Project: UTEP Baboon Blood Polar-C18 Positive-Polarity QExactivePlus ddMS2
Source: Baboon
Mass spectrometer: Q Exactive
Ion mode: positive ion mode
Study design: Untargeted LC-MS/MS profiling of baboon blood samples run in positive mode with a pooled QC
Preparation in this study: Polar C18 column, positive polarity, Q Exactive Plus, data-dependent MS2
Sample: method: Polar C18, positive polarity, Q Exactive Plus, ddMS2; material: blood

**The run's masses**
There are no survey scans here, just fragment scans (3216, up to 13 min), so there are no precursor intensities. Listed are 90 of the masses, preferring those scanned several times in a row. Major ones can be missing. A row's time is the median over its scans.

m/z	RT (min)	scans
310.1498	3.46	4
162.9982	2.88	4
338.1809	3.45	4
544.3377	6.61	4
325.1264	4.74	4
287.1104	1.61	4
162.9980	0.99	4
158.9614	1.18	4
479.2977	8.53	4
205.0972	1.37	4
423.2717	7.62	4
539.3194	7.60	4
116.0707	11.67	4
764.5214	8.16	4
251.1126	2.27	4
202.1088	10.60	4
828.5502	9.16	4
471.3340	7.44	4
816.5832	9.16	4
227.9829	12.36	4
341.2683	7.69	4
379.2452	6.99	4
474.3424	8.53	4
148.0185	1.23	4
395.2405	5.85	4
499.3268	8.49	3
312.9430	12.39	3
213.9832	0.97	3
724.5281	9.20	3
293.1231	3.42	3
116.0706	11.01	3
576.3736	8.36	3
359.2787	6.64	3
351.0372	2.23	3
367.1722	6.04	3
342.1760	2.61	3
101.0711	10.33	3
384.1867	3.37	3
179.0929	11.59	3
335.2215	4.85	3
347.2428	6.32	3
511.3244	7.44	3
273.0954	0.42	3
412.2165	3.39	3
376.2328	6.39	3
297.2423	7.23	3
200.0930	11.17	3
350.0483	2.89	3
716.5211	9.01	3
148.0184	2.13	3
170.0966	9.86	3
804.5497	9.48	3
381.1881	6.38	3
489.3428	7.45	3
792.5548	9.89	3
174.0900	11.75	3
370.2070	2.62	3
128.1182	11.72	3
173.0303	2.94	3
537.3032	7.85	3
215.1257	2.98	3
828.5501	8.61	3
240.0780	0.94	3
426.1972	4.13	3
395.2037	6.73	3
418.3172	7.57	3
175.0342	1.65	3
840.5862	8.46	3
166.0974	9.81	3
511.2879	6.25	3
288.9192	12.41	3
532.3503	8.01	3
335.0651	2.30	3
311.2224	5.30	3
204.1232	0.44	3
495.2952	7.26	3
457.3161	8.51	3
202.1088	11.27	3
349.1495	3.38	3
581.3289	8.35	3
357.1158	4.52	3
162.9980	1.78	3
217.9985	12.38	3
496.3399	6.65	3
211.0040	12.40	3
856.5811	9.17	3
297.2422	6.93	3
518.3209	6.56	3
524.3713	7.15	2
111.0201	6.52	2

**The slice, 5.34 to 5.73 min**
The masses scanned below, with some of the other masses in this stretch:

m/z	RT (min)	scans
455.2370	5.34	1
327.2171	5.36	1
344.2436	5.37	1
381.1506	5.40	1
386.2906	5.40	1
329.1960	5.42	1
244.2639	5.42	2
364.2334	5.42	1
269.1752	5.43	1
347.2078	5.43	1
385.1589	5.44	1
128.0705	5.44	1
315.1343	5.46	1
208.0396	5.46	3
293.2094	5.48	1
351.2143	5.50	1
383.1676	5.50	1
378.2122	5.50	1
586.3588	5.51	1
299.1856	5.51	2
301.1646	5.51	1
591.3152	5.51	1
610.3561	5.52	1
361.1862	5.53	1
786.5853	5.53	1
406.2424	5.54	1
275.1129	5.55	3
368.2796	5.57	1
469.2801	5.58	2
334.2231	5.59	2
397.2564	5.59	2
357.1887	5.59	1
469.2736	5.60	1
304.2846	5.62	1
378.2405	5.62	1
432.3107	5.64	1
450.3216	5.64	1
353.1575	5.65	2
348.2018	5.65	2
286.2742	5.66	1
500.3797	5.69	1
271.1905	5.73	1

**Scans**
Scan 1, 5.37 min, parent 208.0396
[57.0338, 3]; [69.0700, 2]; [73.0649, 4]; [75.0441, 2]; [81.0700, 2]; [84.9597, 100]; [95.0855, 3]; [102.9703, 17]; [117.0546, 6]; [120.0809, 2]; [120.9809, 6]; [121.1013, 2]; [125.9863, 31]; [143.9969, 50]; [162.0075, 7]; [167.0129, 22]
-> Reads as calcium adduct ion (CaC7H10N3O2+).

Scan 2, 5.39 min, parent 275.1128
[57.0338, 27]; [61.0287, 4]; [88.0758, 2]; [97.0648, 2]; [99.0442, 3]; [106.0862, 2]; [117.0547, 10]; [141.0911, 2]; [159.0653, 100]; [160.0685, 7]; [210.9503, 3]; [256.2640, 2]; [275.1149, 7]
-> Tentative composition C12H19O7+. The call may need more than this one scan.
Peak formulas, by exact mass:
57.0338 = C3H5O+
117.0547 = C5H9O3+
159.0653 = C7H11O4+
275.1149 = precursor

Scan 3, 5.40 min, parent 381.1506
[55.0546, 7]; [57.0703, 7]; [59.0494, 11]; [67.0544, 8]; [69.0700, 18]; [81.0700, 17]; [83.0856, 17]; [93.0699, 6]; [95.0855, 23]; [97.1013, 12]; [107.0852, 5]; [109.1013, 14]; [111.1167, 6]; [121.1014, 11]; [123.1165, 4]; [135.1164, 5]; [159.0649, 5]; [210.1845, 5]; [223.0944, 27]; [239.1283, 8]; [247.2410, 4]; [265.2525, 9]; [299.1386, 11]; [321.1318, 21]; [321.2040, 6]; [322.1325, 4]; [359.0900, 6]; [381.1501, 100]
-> C17H26NaO8+; most likely C17H26O8 as [M+Na]+. No structure assigned.
Peak formulas, by exact mass:
55.0546 = C4H7+
57.0703 = C4H9+
59.0494 = C3H7O+
67.0544 = C5H7+
69.0700 = C5H9+
81.0700 = C6H9+
83.0856 = C6H11+
93.0699 = C7H9+
95.0855 = C7H11+
97.1013 = C7H13+
107.0852 = C8H11+
109.1013 = C8H13+
111.1167 = C8H15+
121.1014 = C9H13+
123.1165 = C9H15+
135.1164 = C10H15+
159.0649 = C7H11O4+
223.0944 = C10H16NaO4+
239.1283 = C13H19O4+
321.1318 = C15H22NaO6+
381.1501 = precursor

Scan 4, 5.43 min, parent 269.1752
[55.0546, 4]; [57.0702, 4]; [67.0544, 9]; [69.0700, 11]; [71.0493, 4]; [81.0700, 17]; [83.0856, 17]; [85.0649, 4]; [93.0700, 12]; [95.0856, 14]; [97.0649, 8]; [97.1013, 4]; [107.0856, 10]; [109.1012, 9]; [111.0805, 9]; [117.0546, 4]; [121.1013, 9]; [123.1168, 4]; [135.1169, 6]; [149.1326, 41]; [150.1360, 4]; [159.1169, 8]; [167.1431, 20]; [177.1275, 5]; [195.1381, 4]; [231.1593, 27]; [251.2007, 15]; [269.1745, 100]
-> Tentatively the lipid MG 12:1;O2 (C15H28O6, [M+H-2H2O]+).
Peak formulas, by exact mass:
55.0546 = C4H7+
57.0702 = C4H9+
67.0544 = C5H7+
69.0700 = C5H9+
71.0493 = C4H7O+
81.0700 = C6H9+
83.0856 = C6H11+
85.0649 = C5H9O+
93.0700 = C7H9+
95.0856 = C7H11+
97.0649 = C6H9O+
97.1013 = C7H13+
107.0856 = C8H11+
109.1012 = C8H13+
111.0805 = C7H11O+
117.0546 = C5H9O3+
121.1013 = C9H13+
123.1168 = C9H15+
135.1169 = C10H15+
149.1326 = C11H17+
159.1169 = C12H15+
167.1431 = C11H19O+
177.1275 = C12H17O+
195.1381 = C12H19O2+
231.1593 = C12H23O4+
269.1745 = precursor

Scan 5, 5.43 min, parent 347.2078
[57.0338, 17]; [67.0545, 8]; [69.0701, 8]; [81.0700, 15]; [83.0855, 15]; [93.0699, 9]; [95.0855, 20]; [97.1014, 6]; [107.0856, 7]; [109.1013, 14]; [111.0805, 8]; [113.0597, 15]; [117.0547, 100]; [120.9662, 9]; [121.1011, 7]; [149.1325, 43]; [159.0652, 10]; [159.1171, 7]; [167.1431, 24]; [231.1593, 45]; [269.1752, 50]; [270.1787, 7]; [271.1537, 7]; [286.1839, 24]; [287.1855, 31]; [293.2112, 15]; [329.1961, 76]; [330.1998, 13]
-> Tentative composition C17H31O7+.
Peak formulas, by exact mass:
57.0338 = C3H5O+
67.0545 = C5H7+
69.0701 = C5H9+
81.0700 = C6H9+
83.0855 = C6H11+
93.0699 = C7H9+
95.0855 = C7H11+
97.1014 = C7H13+
107.0856 = C8H11+
109.1013 = C8H13+
111.0805 = C7H11O+
113.0597 = C6H9O2+
117.0547 = C5H9O3+
121.1011 = C9H13+
149.1325 = C11H17+
159.0652 = C7H11O4+
159.1171 = C12H15+
167.1431 = C11H19O+
231.1593 = C12H23O4+
269.1752 = C15H25O4+
271.1537 = C14H23O5+
287.1855 = C15H27O5+
329.1961 = C17H29O6+

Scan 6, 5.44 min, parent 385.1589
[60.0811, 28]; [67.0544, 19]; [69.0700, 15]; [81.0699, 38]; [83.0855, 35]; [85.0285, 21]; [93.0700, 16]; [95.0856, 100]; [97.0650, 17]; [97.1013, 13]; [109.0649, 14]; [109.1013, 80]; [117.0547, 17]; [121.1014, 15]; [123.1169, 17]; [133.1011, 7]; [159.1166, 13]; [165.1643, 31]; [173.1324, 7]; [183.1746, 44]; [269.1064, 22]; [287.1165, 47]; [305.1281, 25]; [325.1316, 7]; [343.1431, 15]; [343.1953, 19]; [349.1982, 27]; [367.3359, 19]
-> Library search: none. No confident formula. Small ions: 173.1324 C13H17+, 165.1643 C12H21+, 159.1166 C12H15+, 133.1011 C10H13+, 123.1169 C9H15+, 121.1014 C9H13+, 117.0547 C5H9O3+, 109.1013 C8H13+, 109.0649 C7H9O+, 97.1013 C7H13+, 97.0650 C6H9O+, 95.0856 C7H11+, 93.0700 C7H9+, 85.0285 C4H5O2+, 83.0855 C6H11+, 81.0699 C6H9+, 69.0700 C5H9+, 67.0544 C5H7+, 60.0811 C3H10N+. Possible markers: 85.0285 (the acylcarnitine marker).

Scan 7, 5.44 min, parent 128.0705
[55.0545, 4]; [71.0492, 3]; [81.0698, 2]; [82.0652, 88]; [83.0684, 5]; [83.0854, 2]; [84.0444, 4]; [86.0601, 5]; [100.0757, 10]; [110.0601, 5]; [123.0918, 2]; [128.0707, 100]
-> The ion is C6H10NO2+.
Peak formulas, by exact mass:
55.0545 = C4H7+
82.0652 = C5H8N+
84.0444 = C4H6NO+
86.0601 = C4H8NO+
100.0757 = C5H10NO+
110.0601 = C6H8NO+
128.0707 = precursor

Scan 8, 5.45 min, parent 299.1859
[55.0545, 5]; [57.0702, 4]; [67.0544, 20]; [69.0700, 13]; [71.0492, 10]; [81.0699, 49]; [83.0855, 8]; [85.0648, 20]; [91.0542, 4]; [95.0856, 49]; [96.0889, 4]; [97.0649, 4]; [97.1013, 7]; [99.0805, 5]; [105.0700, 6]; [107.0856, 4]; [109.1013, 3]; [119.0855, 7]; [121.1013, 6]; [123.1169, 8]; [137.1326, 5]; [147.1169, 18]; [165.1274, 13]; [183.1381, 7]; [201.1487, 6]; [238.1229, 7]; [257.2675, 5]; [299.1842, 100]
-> The ion is C16H27O5+.
Peak formulas, by exact mass:
55.0545 = C4H7+
57.0702 = C4H9+
67.0544 = C5H7+
69.0700 = C5H9+
71.0492 = C4H7O+
81.0699 = C6H9+
83.0855 = C6H11+
85.0648 = C5H9O+
91.0542 = C7H7+
95.0856 = C7H11+
97.0649 = C6H9O+
97.1013 = C7H13+
99.0805 = C6H11O+
105.0700 = C8H9+
107.0856 = C8H11+
109.1013 = C8H13+
119.0855 = C9H11+
121.1013 = C9H13+
123.1169 = C9H15+
137.1326 = C10H17+
147.1169 = C11H15+
165.1274 = C11H17O+
183.1381 = C11H19O2+
201.1487 = C11H21O3+
299.1842 = precursor

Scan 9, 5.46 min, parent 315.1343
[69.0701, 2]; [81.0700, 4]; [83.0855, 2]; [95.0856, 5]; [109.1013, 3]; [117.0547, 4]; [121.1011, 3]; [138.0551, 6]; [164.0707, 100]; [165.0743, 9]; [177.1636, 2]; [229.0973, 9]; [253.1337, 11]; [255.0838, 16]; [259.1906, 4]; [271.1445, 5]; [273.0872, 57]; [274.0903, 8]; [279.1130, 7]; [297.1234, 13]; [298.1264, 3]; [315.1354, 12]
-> C17H19N2O4+; most likely C17H18N2O4 as [M+H]+. No structure assigned. A better scan would help confirm this.
Peak formulas, by exact mass:
95.0856 = C7H11+
138.0551 = C7H8NO2+
164.0707 = C9H10NO2+
229.0973 = C13H13N2O2+
253.1337 = C16H17N2O+
271.1445 = C16H19N2O2+
273.0872 = C14H13N2O4+
279.1130 = C17H15N2O2+
297.1234 = C17H17N2O3+
315.1354 = precursor

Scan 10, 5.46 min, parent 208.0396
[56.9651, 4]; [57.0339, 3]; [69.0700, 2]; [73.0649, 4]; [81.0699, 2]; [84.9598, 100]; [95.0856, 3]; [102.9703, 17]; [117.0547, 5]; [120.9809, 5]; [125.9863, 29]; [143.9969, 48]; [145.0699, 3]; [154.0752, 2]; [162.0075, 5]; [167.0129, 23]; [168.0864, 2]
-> Reads as calcium adduct ion (CaC7H10N3O2+).

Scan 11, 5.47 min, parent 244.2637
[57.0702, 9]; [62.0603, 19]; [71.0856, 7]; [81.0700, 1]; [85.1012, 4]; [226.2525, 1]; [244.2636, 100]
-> C15H34NO+; most likely C15H33NO as [M+H]+. No structure assigned.
Peak formulas, by exact mass:
57.0702 = C4H9+
62.0603 = C2H8NO+
71.0856 = C5H11+
85.1012 = C6H13+
244.2636 = precursor
Structure candidates for C15H33NO [M+H]+, most likely first:
16% 2-(tridecan-2-ylamino)ethanol, CCCCCCCCCCCC(C)NCCO
84% something else

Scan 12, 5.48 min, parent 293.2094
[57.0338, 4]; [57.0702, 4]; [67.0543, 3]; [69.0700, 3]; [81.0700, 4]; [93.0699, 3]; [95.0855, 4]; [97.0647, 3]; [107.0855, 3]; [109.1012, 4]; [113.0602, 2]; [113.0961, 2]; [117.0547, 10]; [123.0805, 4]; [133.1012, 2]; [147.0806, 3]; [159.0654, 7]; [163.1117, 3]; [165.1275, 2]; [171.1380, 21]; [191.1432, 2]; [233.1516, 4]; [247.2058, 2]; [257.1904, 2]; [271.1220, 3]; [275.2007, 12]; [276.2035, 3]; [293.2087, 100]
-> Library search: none. No confident formula. Small ions: 171.1380 C10H19O2+, 165.1275 C11H17O+, 163.1117 C11H15O+, 133.1012 C10H13+, 123.0805 C8H11O+, 117.0547 C5H9O3+, 113.0961 C7H13O+, 113.0602 C6H9O2+, 109.1012 C8H13+, 107.0855 C8H11+, 97.0647 C6H9O+, 95.0855 C7H11+, 93.0699 C7H9+, 81.0700 C6H9+, 69.0700 C5H9+, 67.0543 C5H7+, 57.0702 C4H9+, 57.0338 C3H5O+.

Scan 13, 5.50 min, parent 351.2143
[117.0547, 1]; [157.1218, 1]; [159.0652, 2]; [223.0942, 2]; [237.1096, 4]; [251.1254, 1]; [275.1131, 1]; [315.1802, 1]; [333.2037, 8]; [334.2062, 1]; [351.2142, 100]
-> Tentative composition C18H32NaO5+.
Peak formulas, by exact mass:
117.0547 = C5H9O3+
157.1218 = C9H17O2+
159.0652 = C7H11O4+
223.0942 = C10H16NaO4+
237.1096 = C11H18NaO4+
251.1254 = C12H20NaO4+
333.2037 = C18H30NaO4+
351.2142 = precursor

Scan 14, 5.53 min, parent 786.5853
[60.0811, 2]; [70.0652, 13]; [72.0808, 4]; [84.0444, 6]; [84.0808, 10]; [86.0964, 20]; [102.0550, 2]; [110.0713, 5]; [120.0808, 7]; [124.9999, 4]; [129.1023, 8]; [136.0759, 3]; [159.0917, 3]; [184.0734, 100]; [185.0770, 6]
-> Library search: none. No confident formula. Small ions: 129.1023 C6H13N2O+, 120.0808 C8H10N+, 110.0713 C5H8N3+, 86.0964 C5H12N+, 84.0808 C5H10N+, 84.0444 C4H6NO+, 70.0652 C4H8N+.

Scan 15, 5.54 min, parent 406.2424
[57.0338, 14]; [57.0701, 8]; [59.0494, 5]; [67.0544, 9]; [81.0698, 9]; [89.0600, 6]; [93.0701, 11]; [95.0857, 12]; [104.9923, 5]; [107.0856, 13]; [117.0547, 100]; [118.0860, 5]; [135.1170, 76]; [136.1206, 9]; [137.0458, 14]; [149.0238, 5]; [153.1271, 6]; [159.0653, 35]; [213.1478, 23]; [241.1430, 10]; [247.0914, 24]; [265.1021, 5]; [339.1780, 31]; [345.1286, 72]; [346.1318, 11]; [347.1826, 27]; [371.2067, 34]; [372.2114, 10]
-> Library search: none. No confident formula. Small ions: 159.0653 C7H11O4+, 137.0458 C5H5N4O+, 135.1170 C10H15+, 118.0860 C5H12NO2+, 117.0547 C5H9O3+, 107.0856 C8H11+, 95.0857 C7H11+, 93.0701 C7H9+, 89.0600 C4H9O2+, 81.0698 C6H9+, 67.0544 C5H7+, 57.0701 C4H9+, 57.0338 C3H5O+.

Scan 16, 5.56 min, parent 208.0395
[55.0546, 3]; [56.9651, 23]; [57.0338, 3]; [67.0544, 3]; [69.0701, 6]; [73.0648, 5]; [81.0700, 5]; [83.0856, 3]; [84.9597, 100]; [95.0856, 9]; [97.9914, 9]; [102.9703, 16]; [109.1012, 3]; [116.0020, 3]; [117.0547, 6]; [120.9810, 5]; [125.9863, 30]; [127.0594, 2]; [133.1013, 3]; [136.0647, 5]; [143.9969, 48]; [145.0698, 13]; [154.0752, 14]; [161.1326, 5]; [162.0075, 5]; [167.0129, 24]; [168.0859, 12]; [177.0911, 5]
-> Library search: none. No confident formula. Small ions: 117.0547 C5H9O3+.

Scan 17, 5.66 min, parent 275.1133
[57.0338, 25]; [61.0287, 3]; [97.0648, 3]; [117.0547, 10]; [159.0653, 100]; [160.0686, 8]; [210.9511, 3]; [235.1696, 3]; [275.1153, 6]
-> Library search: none. Tentative formulas, best first: C12H19O7+ 0.51. The first would be C12H18O7 as [M+H]+. Under C12H19O7+: fragment formulas: 159.0653 C7H11O4+, 117.0547 C5H9O3+, 57.0338 C3H5O+.

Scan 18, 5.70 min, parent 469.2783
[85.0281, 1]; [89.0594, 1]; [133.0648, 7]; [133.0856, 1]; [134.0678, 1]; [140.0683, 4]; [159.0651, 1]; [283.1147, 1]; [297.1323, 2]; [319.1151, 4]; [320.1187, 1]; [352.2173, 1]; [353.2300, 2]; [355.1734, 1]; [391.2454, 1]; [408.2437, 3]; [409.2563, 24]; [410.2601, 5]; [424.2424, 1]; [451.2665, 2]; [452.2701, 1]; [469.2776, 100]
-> C23H42NaO8+; most likely C23H42O8 as [M+Na]+. No structure assigned.
Peak formulas, by exact mass:
133.0648 = C9H9O+
159.0651 = C7H11O4+
353.2300 = C18H34NaO5+
391.2454 = C21H36NaO5+
409.2563 = C21H38NaO6+
451.2665 = C23H40NaO7+
469.2776 = precursor

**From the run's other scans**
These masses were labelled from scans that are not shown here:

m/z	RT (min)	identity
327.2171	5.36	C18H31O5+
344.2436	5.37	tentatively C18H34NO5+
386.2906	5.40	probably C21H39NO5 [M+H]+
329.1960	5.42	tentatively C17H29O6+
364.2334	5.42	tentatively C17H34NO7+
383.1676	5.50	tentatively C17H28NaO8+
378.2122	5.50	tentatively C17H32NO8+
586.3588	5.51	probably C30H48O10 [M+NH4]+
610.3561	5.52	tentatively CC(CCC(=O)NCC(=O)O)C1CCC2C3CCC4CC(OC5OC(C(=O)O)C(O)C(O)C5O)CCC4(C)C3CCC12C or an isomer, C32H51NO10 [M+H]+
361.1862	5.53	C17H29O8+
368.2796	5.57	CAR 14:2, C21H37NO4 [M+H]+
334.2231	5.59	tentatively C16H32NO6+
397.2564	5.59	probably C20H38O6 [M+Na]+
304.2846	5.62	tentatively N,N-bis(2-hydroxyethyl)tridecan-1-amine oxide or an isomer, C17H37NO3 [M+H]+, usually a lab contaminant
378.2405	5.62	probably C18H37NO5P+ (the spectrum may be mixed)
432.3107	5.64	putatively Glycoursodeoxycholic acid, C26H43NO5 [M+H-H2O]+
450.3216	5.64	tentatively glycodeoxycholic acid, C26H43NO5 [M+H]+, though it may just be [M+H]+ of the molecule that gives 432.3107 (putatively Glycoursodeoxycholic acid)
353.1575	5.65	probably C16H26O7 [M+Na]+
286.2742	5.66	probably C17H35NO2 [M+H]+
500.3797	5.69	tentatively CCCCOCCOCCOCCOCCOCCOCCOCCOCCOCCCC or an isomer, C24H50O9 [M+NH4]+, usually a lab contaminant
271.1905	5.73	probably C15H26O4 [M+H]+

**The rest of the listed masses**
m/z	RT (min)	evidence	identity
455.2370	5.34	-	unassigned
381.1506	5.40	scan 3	probably C17H26O8 [M+Na]+
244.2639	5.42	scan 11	probably C15H33NO [M+H]+
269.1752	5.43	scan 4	tentatively MG 12:1;O2, C15H28O6 [M+H-2H2O]+
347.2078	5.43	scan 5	tentatively C17H31O7+
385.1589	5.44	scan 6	unassigned
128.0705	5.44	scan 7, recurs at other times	C6H10NO2+ (perhaps background, or a peak's tail)
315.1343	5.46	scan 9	probably C17H18N2O4 [M+H]+
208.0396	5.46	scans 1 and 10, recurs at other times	probably a calcium adduct ion (perhaps background, or a peak's tail)
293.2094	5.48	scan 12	unassigned
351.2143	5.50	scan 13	tentatively C18H32NaO5+
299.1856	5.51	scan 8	C16H27O5+
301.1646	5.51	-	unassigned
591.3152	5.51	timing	probably [M+Na]+ of the molecule that gives 586.3588 (C30H48O10)
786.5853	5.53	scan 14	unassigned
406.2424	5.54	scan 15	unassigned
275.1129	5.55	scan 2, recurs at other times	tentatively C12H19O7+ (perhaps background, or a peak's tail)
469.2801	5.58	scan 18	probably C23H42O8 [M+Na]+
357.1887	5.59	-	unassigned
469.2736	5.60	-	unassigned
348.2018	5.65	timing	probably [M+NH4]+ of the molecule that gives 353.1575 (C16H26O7)

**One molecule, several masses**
- At 5.51 min, 2 masses probably come from one molecule, C30H48O10: 586.3588 [M+NH4]+ and 591.3152 [M+Na]+.
- At 5.65 min, 2 masses probably come from one molecule, C16H26O7: 353.1575 [M+Na]+ and 348.2018 [M+NH4]+.